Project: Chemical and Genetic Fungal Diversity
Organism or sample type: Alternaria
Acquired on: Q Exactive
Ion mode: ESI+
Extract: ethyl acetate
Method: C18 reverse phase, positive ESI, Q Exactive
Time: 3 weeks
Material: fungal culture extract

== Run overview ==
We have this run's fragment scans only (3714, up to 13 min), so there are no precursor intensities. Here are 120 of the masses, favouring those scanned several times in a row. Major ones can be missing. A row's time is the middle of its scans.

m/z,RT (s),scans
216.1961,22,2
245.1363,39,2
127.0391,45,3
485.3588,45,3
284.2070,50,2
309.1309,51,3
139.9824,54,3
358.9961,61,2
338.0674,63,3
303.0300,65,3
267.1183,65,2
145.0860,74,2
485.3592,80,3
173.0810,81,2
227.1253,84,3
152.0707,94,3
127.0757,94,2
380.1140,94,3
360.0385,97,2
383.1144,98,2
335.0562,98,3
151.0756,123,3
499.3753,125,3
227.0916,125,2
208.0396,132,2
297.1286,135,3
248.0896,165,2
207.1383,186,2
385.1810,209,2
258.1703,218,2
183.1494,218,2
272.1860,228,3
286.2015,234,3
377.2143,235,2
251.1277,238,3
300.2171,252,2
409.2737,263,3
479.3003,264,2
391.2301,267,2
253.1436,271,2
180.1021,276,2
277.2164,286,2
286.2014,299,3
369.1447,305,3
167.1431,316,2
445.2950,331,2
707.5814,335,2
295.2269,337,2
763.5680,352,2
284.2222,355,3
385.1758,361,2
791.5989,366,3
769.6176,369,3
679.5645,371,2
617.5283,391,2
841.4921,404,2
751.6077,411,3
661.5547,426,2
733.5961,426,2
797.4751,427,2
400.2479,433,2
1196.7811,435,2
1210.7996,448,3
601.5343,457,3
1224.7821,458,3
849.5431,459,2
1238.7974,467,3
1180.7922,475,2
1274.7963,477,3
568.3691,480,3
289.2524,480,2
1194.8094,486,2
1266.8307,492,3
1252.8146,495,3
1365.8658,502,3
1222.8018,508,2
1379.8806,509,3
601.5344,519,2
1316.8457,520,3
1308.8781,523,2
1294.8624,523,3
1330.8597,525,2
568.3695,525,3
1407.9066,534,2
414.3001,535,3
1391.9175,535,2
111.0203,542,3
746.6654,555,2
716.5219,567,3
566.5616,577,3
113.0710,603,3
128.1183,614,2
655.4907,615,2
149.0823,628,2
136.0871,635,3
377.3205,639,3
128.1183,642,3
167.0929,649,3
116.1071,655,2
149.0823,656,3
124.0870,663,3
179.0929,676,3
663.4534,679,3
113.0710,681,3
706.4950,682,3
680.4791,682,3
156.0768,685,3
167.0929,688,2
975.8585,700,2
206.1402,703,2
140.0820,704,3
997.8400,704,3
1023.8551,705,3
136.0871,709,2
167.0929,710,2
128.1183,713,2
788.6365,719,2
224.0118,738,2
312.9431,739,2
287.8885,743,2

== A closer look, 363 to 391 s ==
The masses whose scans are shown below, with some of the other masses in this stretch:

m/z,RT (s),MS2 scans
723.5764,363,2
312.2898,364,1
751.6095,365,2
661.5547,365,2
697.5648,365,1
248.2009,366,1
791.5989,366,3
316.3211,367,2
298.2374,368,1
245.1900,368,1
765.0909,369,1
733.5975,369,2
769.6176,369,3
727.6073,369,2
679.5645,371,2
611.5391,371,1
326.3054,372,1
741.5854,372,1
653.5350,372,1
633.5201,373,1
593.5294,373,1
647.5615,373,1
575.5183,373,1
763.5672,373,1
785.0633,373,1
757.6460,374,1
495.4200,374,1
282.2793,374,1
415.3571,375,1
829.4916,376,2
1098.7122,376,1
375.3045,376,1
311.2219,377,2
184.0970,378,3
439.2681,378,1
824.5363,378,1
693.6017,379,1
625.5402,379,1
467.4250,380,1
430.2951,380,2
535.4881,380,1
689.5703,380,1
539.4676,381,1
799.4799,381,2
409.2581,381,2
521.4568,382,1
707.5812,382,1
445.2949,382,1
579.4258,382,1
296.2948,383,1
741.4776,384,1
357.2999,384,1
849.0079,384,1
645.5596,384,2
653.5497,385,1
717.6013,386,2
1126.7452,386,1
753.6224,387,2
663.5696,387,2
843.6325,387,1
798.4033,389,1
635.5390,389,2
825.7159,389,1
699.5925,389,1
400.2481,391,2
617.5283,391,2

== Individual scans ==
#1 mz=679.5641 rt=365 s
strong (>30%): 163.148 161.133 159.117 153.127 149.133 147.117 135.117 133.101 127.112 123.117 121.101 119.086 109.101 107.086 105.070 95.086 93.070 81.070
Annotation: Ion C45H75O4+, likely [M+H-H2O]+ of C45H76O5; structure open.
Assigned peaks: 81.070 C6H9+; 93.070 C7H9+; 95.086 C7H11+; 105.070 C8H9+; 107.086 C8H11+; 109.101 C8H13+; 119.086 C9H11+; 127.112 C8H15O+; 149.133 C11H17+; 153.127 C10H17O+; 159.117 C12H15+; 161.133 C12H17+; 163.148 C12H19+

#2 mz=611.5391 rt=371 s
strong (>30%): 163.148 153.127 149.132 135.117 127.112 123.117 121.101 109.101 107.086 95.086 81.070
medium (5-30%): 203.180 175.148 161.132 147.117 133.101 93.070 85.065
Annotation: Tentative composition C41H71O3+. This ion alone may not settle the call.
Assigned peaks: 81.070 C6H9+; 85.065 C5H9O+; 93.070 C7H9+; 95.086 C7H11+; 107.086 C8H11+; 109.101 C8H13+; 127.112 C8H15O+; 149.132 C11H17+; 153.127 C10H17O+; 161.132 C12H17+; 163.148 C12H19+; 175.148 C13H19+; 203.180 C15H23+

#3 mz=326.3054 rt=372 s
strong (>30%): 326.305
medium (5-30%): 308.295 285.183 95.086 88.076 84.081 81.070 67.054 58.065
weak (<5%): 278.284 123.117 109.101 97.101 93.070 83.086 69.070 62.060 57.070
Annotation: Ion C20H40NO2+, likely [M+H]+ of C20H39NO2; structure open.
Assigned peaks: 57.070 C4H9+; 58.065 C3H8N+; 62.060 C2H8NO+; 67.054 C5H7+; 69.070 C5H9+; 81.070 C6H9+; 83.086 C6H11+; 84.081 C5H10N+; 88.076 C4H10NO+; 93.070 C7H9+; 95.086 C7H11+; 97.101 C7H13+; 109.101 C8H13+; 278.284 C19H36N+ (CH4O2 lost); 308.295 C20H38NO+ (H2O lost); 326.305 C20H40NO2+ precursor

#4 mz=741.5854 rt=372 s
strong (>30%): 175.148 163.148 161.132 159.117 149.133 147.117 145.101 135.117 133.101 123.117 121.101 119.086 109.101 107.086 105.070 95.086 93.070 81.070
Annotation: Low-mass fragments fit 163.148 C12H19+, 161.132 C12H17+, 159.117 C12H15+, 149.133 C11H17+, 145.101 C11H13+, 119.086 C9H11+, 109.101 C8H13+, 107.086 C8H11+, 105.070 C8H9+, 95.086 C7H11+, 93.070 C7H9+, 81.070 C6H9+. Candidate ion formulas, none certain: C43H81O9+ 0.32.

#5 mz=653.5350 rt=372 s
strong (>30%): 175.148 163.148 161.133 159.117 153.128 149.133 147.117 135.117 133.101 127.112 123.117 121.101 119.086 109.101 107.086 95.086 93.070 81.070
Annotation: Tentative composition C39H73O7+.
Assigned peaks: 81.070 C6H9+; 93.070 C7H9+; 95.086 C7H11+; 107.086 C8H11+; 109.101 C8H13+; 119.086 C9H11+; 127.112 C8H15O+; 149.133 C11H17+; 153.128 C10H17O+; 159.117 C12H15+; 161.133 C12H17+; 163.148 C12H19+; 175.148 C13H19+

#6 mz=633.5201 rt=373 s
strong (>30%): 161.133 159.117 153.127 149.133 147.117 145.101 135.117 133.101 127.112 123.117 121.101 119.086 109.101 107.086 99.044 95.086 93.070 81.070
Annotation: Low-mass fragments fit 161.133 C12H17+, 159.117 C12H15+, 153.127 C10H17O+, 149.133 C11H17+, 145.101 C11H13+, 127.112 C8H15O+, 119.086 C9H11+, 109.101 C8H13+, 107.086 C8H11+, 99.044 C5H7O2+, 95.086 C7H11+, 93.070 C7H9+, 81.070 C6H9+. Candidate ion formulas, none certain: C36H74O6P+ 0.11.

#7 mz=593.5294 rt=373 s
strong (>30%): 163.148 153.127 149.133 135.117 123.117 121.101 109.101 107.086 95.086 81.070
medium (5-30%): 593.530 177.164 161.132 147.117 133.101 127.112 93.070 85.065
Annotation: Tentative composition C41H69O2+.
Assigned peaks: 81.070 C6H9+; 85.065 C5H9O+; 93.070 C7H9+; 95.086 C7H11+; 107.086 C8H11+; 109.101 C8H13+; 127.112 C8H15O+; 149.133 C11H17+; 153.127 C10H17O+; 161.132 C12H17+; 163.148 C12H19+; 177.164 C13H21+; 593.530 C41H69O2+ precursor

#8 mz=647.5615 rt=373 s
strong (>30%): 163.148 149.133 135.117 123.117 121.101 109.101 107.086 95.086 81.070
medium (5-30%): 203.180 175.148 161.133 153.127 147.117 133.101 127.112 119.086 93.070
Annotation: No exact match. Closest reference: DG 36:2 ([M+H]+ 621.5453), shifted by +26.0157 (+C2H2). Formula C41H74O5, [M+H]+. The formula is firmer than the structure.
Assigned peaks: 81.070 C6H9+; 93.070 C7H9+; 95.086 C7H11+; 107.086 C8H11+; 109.101 C8H13+; 119.086 C9H11+; 149.133 C11H17+; 153.127 C10H17O+; 161.133 C12H17+; 163.148 C12H19+; 175.148 C13H19+; 203.180 C15H23+

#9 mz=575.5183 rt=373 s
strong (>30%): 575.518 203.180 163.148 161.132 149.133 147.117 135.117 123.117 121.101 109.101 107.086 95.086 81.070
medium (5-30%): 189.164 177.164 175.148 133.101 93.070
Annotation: Tentative composition C41H67O+.
Assigned peaks: 81.070 C6H9+; 93.070 C7H9+; 95.086 C7H11+; 107.086 C8H11+; 109.101 C8H13+; 149.133 C11H17+; 161.132 C12H17+; 163.148 C12H19+; 175.148 C13H19+; 177.164 C13H21+; 189.164 C14H21+; 203.180 C15H23+; 575.518 C41H67O+ precursor

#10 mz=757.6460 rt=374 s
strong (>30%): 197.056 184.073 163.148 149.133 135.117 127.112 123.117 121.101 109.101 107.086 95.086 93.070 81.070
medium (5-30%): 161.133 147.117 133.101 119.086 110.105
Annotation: Candidate ion formulas, none certain: C47H85N2O5+ 0.60. If C47H85N2O5+: peaks explained: 197.056 C8H9N2O4+, 163.148 C12H19+, 161.133 C12H17+, 149.133 C11H17+, 127.112 C8H15O+, 119.086 C9H11+, 109.101 C8H13+, 107.086 C8H11+, 95.086 C7H11+, 93.070 C7H9+, 81.070 C6H9+.

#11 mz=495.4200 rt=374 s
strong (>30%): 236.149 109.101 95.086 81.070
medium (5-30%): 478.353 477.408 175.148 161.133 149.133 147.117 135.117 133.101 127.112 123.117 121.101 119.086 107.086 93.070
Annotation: Composition C34H55O2+; not identified further.
Assigned peaks: 81.070 C6H9+; 93.070 C7H9+; 95.086 C7H11+; 107.086 C8H11+; 109.101 C8H13+; 119.086 C9H11+; 127.112 C8H15O+; 149.133 C11H17+; 161.133 C12H17+; 175.148 C13H19+; 477.408 C34H53O+ (H2O lost)

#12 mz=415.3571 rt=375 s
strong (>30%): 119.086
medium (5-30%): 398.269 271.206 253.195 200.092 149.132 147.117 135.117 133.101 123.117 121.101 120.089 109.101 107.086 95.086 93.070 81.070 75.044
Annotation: Ion C28H47O2+, likely [M+H]+ of C28H46O2; structure open.
Assigned peaks: 75.044 C3H7O2+; 81.070 C6H9+; 93.070 C7H9+; 95.086 C7H11+; 107.086 C8H11+; 109.101 C8H13+; 119.086 C9H11+; 149.132 C11H17+; 271.206 C19H27O+
Possible structures for C28H46O2 [M+H]+ (probability): Cholesterol Formate, CC(C)CCCC(C)C1CCC2C3CC=C4CC(OC=O)CCC4(C)C3CCC12C: 14%; C=C(C)C1CCC2(O)CCC3C(CCC4C3(C)CCC3C(C)(C)C(O)CCC34C)C12: 4%; COC1CCC2(C)C(=CCC3C2CCC2(C)C(C(C)CCC(=O)C(C)C)CCC32)C1: 4%; 24-methylenecholest-4-ene-3beta,6beta-diol, C=C(CCC(C)C1CCC2C3CC(O)C4=CC(O)CCC4(C)C3CCC12C)C(C)C: 3%; something else: 75%

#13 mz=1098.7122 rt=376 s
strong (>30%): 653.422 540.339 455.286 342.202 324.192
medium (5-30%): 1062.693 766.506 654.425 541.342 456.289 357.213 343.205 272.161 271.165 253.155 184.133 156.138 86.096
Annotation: Low-mass fragments fit 156.138 C9H18NO+, 86.096 C5H12N+.

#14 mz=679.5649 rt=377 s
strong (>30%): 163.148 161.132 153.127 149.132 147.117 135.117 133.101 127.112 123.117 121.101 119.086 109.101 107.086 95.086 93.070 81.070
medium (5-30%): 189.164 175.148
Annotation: Ion C45H75O4+, likely [M+H-H2O]+ of C45H76O5; structure open.
Assigned peaks: 81.070 C6H9+; 93.070 C7H9+; 95.086 C7H11+; 107.086 C8H11+; 109.101 C8H13+; 119.086 C9H11+; 127.112 C8H15O+; 149.132 C11H17+; 153.127 C10H17O+; 161.132 C12H17+; 163.148 C12H19+; 175.148 C13H19+; 189.164 C14H21+

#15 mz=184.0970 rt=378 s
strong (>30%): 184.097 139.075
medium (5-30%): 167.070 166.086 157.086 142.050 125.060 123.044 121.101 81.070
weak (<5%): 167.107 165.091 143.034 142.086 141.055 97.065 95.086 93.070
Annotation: Composition C9H14NO3+; not identified further.
Assigned peaks: 81.070 C6H9+; 93.070 C7H9+ (C2H5NO3 lost); 95.086 C7H11+ (C2H3NO3 lost); 97.065 C6H9O+ (C3H5NO2 lost); 123.044 C7H7O2+ (C2H7NO lost); 125.060 C7H9O2+ (C2H5NO lost); 139.075 C8H11O2+ (CH3NO lost); 141.055 C7H9O3+ (C2H5N lost); 142.050 C6H8NO3+ (C3H6 lost); 142.086 C7H12NO2+ (C2H2O lost); 157.086 C8H13O3+ (HCN lost); 166.086 C9H12NO2+ (H2O lost); 167.070 C9H11O3+ (NH3 lost); 184.097 C9H14NO3+ precursor

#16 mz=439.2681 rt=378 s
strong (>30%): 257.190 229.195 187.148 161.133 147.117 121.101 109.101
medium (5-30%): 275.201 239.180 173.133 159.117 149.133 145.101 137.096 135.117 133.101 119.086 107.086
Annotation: Ion C24H39O7+, likely [M+H]+ of C24H38O7; structure open.
Assigned peaks: 107.086 C8H11+; 109.101 C8H13+; 119.086 C9H11+; 137.096 C9H13O+; 145.101 C11H13+; 149.133 C11H17+; 159.117 C12H15+; 161.133 C12H17+; 173.133 C13H17+; 187.148 C14H19+; 229.195 C17H25+; 239.180 C18H23+; 257.190 C18H25O+; 275.201 C18H27O2+

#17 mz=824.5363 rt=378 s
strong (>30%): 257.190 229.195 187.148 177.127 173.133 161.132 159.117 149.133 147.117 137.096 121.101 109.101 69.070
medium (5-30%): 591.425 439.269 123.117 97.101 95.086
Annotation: Tentatively CCC(C)CC(C)CC(C)C(OC1OC(CO)C(O)C(O)C1O)C(C)C=C(C)C(O)C(C)C=C(C)C(O)C(C)C=C(C)C(=O)OCC(O)C(O)C(O)C(O)CO or a related isomer (C41H74O15, [M+NH4]+).
Assigned peaks: 69.070 C5H9+; 95.086 C7H11+; 97.101 C7H13+; 109.101 C8H13+; 137.096 C9H13O+; 149.133 C11H17+; 159.117 C12H15+; 161.132 C12H17+; 173.133 C13H17+; 177.127 C12H17O+; 187.148 C14H19+; 229.195 C17H25+; 257.190 C18H25O+; 439.269 C24H39O7+

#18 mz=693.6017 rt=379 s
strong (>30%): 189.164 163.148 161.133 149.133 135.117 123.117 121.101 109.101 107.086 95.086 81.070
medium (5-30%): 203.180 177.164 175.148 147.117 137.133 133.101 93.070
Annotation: Candidate ion formulas, none certain: C43H81O6+ 0.61. If right, neutral C43H80O6, [M+H]+. If C43H81O6+: assigned product ions: 203.180 C15H23+, 189.164 C14H21+, 177.164 C13H21+, 175.148 C13H19+, 163.148 C12H19+, 161.133 C12H17+, 149.133 C11H17+, 137.133 C10H17+, 109.101 C8H13+, 107.086 C8H11+, 95.086 C7H11+, 93.070 C7H9+, 81.070 C6H9+.

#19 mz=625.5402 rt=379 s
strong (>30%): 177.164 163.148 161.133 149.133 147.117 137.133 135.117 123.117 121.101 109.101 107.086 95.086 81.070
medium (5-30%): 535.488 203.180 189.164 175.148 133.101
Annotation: Candidate ion formulas, none certain: C38H73O6+ 0.87. If right, neutral C38H72O6, [M+H]+. If C38H73O6+: fragment formulas: 535.488 C38H63O+, 203.180 C15H23+, 189.164 C14H21+, 177.164 C13H21+, 175.148 C13H19+, 163.148 C12H19+, 161.133 C12H17+, 149.133 C11H17+, 137.133 C10H17+, 109.101 C8H13+, 107.086 C8H11+, 95.086 C7H11+, 81.070 C6H9+.

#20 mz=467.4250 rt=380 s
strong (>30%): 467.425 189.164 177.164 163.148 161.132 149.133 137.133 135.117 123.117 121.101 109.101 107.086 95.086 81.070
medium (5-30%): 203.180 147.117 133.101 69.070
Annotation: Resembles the [M+H-2H2O]+ spectrum of Protopanaxadiol (CC(C)=CCCC(C)(O)C1CCC2(C)C1C(O)CC1C3(C)CCC(O)C(C)(C)C3CCC12C, m/z 425.3778); the precursor differs by +C3H6. That gives C33H55O+. The link is tentative.
Assigned peaks: 69.070 C5H9+; 81.070 C6H9+; 95.086 C7H11+; 107.086 C8H11+; 109.101 C8H13+; 137.133 C10H17+; 149.133 C11H17+; 161.132 C12H17+; 163.148 C12H19+; 177.164 C13H21+; 189.164 C14H21+; 203.180 C15H23+; 467.425 C33H55O+ precursor

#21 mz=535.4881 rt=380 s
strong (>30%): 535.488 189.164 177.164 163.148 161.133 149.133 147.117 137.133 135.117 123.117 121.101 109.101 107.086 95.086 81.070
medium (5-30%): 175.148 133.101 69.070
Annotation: Precursor ion composition C38H63O+; no structure assigned.
Assigned peaks: 69.070 C5H9+; 81.070 C6H9+; 95.086 C7H11+; 107.086 C8H11+; 109.101 C8H13+; 137.133 C10H17+; 149.133 C11H17+; 161.133 C12H17+; 163.148 C12H19+; 175.148 C13H19+; 177.164 C13H21+; 189.164 C14H21+; 535.488 C38H63O+ precursor

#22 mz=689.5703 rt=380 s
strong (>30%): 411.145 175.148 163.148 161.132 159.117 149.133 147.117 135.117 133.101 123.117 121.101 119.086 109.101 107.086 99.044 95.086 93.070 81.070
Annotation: Low-mass fragments fit 163.148 C12H19+, 161.132 C12H17+, 159.117 C12H15+, 149.133 C11H17+, 119.086 C9H11+, 109.101 C8H13+, 107.086 C8H11+, 99.044 C5H7O2+, 95.086 C7H11+, 93.070 C7H9+, 81.070 C6H9+. Candidate ion formulas, none certain: C43H77O6+ 0.44.

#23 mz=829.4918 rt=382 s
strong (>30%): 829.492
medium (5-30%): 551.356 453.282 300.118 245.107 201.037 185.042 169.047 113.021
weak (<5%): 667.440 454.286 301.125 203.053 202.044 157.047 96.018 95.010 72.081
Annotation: Appears at about the same time as scan 17, and together they fit one molecule, C41H74O15, as [M+NH4]+ there and [M+Na]+ here. From this scan alone: Tentatively CCC(C)CC(C)CC(C)C(OC1OC(CO)C(O)C(O)C1O)C(C)C=C(C)C(O)C(C)C=C(C)C(O)C(C)C=C(C)C(=O)OC(CO)C(O)C(O)C(O)CO or a related isomer (C41H74O15, [M+Na]+).
Assigned peaks: 95.010 C3H4NaO2+; 113.021 C3H6NaO3+; 157.047 C5H10NaO4+; 169.047 C6H10NaO4+; 185.042 C6H10NaO5+; 201.037 C6H10NaO6+; 203.053 C6H12NaO6+; 453.282 C23H42NaO7+; 551.356 C29H52NaO8+; 667.440 C35H64NaO10+; 829.492 C41H74NaO15+ precursor

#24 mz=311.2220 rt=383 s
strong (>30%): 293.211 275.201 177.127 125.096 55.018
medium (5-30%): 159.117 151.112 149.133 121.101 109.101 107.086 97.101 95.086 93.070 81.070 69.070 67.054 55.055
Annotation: Composition C18H31O4+; not identified further.
Assigned peaks: 55.018 C3H3O+; 55.055 C4H7+; 67.054 C5H7+; 69.070 C5H9+; 81.070 C6H9+; 93.070 C7H9+; 95.086 C7H11+; 97.101 C7H13+; 107.086 C8H11+; 109.101 C8H13+; 125.096 C8H13O+; 149.133 C11H17+; 151.112 C10H15O+; 159.117 C12H15+; 177.127 C12H17O+; 275.201 C18H27O2+ (2 H2O lost); 293.211 C18H29O3+ (H2O lost)

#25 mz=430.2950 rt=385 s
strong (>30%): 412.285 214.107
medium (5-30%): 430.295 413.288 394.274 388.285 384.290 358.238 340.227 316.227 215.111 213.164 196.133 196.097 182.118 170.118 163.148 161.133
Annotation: C26H39NO4, [M+H]+, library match (level 2). SMILES C1=CC(C2(C)OC2C)C(C(=O)c2c(O)c(C(C)CC)n(C)c2O)C2C(C)CC(C)CC12.
Assigned peaks: 161.133 C12H17+; 163.148 C12H19+; 170.118 C9H16NO2+ (piece *c1c(O)c(C(C)CC)n(C)c1O); 182.118 C10H16NO2+; 196.097 C10H14NO3+ (piece *C(=O)c1c(O)c(C(C)CC)n(C)c1O); 196.133 C11H18NO2+; 213.164 C16H21+; 214.107 C10H16NO4+; 316.227 C20H30NO2+; 340.227 C22H30NO2+ (C4H10O2 lost); 358.238 C22H32NO3+ (piece *C1C=CC2CC(C)CC(C)C2C1C(=O)c1c(O)c(C(C)CC)n(C)c1O); 384.290 C25H38NO2+ (CH2O2 lost); 388.285 C24H38NO3+ (C2H2O lost); 394.274 C26H36NO2+ (2 H2O lost); 412.285 C26H38NO3+ (H2O lost); 430.295 C26H40NO4+ precursor

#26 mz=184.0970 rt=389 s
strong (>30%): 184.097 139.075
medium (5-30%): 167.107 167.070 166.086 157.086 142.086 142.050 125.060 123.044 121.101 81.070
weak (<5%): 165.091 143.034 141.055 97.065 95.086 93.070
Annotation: Composition C9H14NO3+; not identified further.
Assigned peaks: 81.070 C6H9+; 93.070 C7H9+ (C2H5NO3 lost); 95.086 C7H11+ (C2H3NO3 lost); 97.065 C6H9O+ (C3H5NO2 lost); 123.044 C7H7O2+ (C2H7NO lost); 125.060 C7H9O2+ (C2H5NO lost); 139.075 C8H11O2+ (CH3NO lost); 141.055 C7H9O3+ (C2H5N lost); 142.050 C6H8NO3+ (C3H6 lost); 142.086 C7H12NO2+ (C2H2O lost); 157.086 C8H13O3+ (HCN lost); 166.086 C9H12NO2+ (H2O lost); 167.070 C9H11O3+ (NH3 lost); 184.097 C9H14NO3+ precursor

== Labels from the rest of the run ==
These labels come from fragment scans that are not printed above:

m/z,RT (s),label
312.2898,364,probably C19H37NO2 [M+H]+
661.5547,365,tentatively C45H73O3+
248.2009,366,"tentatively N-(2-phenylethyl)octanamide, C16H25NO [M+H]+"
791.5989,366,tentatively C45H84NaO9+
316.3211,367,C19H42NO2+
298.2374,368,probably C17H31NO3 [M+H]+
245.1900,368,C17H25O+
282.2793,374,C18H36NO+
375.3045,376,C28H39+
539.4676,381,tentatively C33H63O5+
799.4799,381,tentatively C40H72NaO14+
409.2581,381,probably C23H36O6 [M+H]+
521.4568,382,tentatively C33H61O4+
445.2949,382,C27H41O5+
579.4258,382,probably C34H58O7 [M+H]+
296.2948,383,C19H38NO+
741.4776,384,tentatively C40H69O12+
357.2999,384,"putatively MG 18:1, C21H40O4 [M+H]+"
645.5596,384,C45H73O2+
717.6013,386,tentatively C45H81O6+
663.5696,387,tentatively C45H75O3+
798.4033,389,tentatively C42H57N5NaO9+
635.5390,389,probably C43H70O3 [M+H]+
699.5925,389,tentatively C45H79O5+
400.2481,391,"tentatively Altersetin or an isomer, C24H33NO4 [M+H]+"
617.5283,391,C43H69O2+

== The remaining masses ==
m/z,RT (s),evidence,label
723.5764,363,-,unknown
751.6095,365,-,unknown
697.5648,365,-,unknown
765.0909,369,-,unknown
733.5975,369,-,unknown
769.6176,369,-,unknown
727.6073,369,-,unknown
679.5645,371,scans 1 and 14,probably C45H76O5 [M+H-H2O]+
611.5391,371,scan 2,tentatively C41H71O3+
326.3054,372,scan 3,probably C20H39NO2 [M+H]+
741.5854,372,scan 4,unknown
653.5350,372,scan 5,tentatively C39H73O7+
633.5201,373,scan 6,unknown
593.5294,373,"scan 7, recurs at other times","tentatively C41H69O2+ (perhaps background, or a peak's tail)"
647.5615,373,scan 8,probably C41H74O5 [M+H]+
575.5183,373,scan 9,tentatively C41H67O+
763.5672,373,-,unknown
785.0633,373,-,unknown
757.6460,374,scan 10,unknown
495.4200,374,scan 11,C34H55O2+
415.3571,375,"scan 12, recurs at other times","probably C28H46O2 [M+H]+ (perhaps background, or a peak's tail)"
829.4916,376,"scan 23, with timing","tentatively CCC(C)CC(C)CC(C)C(OC1OC(CO)C(O)C(O)C1O)C(C)C=C(C)C(O)C(C)C=C(C)C(O)C(C)C=C(C)C(=O)OC(CO)C(O)C(O)C(O)CO or an isomer, C41H74O15 [M+Na]+, though it may just be [M+Na]+ of the molecule that gives 824.5363 (C41H74O15)"
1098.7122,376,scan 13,unknown
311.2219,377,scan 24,C18H31O4+
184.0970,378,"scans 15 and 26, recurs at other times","C9H14NO3+ (perhaps background, or a peak's tail)"
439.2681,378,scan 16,probably C24H38O7 [M+H]+
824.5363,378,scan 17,"tentatively CCC(C)CC(C)CC(C)C(OC1OC(CO)C(O)C(O)C1O)C(C)C=C(C)C(O)C(C)C=C(C)C(O)C(C)C=C(C)C(=O)OCC(O)C(O)C(O)C(O)CO or an isomer, C41H74O15 [M+NH4]+"
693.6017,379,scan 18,unknown
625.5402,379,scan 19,unknown
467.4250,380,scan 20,C33H55O+
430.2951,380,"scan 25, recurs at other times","putatively CCC(C)c1c(O)c(C(=O)C2C3C(C)CC(C)CC3C=CC2C2(C)OC2C)c(O)n1C, C26H39NO4 [M+H]+ (perhaps background, or a peak's tail)"
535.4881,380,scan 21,C38H63O+
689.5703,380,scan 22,unknown
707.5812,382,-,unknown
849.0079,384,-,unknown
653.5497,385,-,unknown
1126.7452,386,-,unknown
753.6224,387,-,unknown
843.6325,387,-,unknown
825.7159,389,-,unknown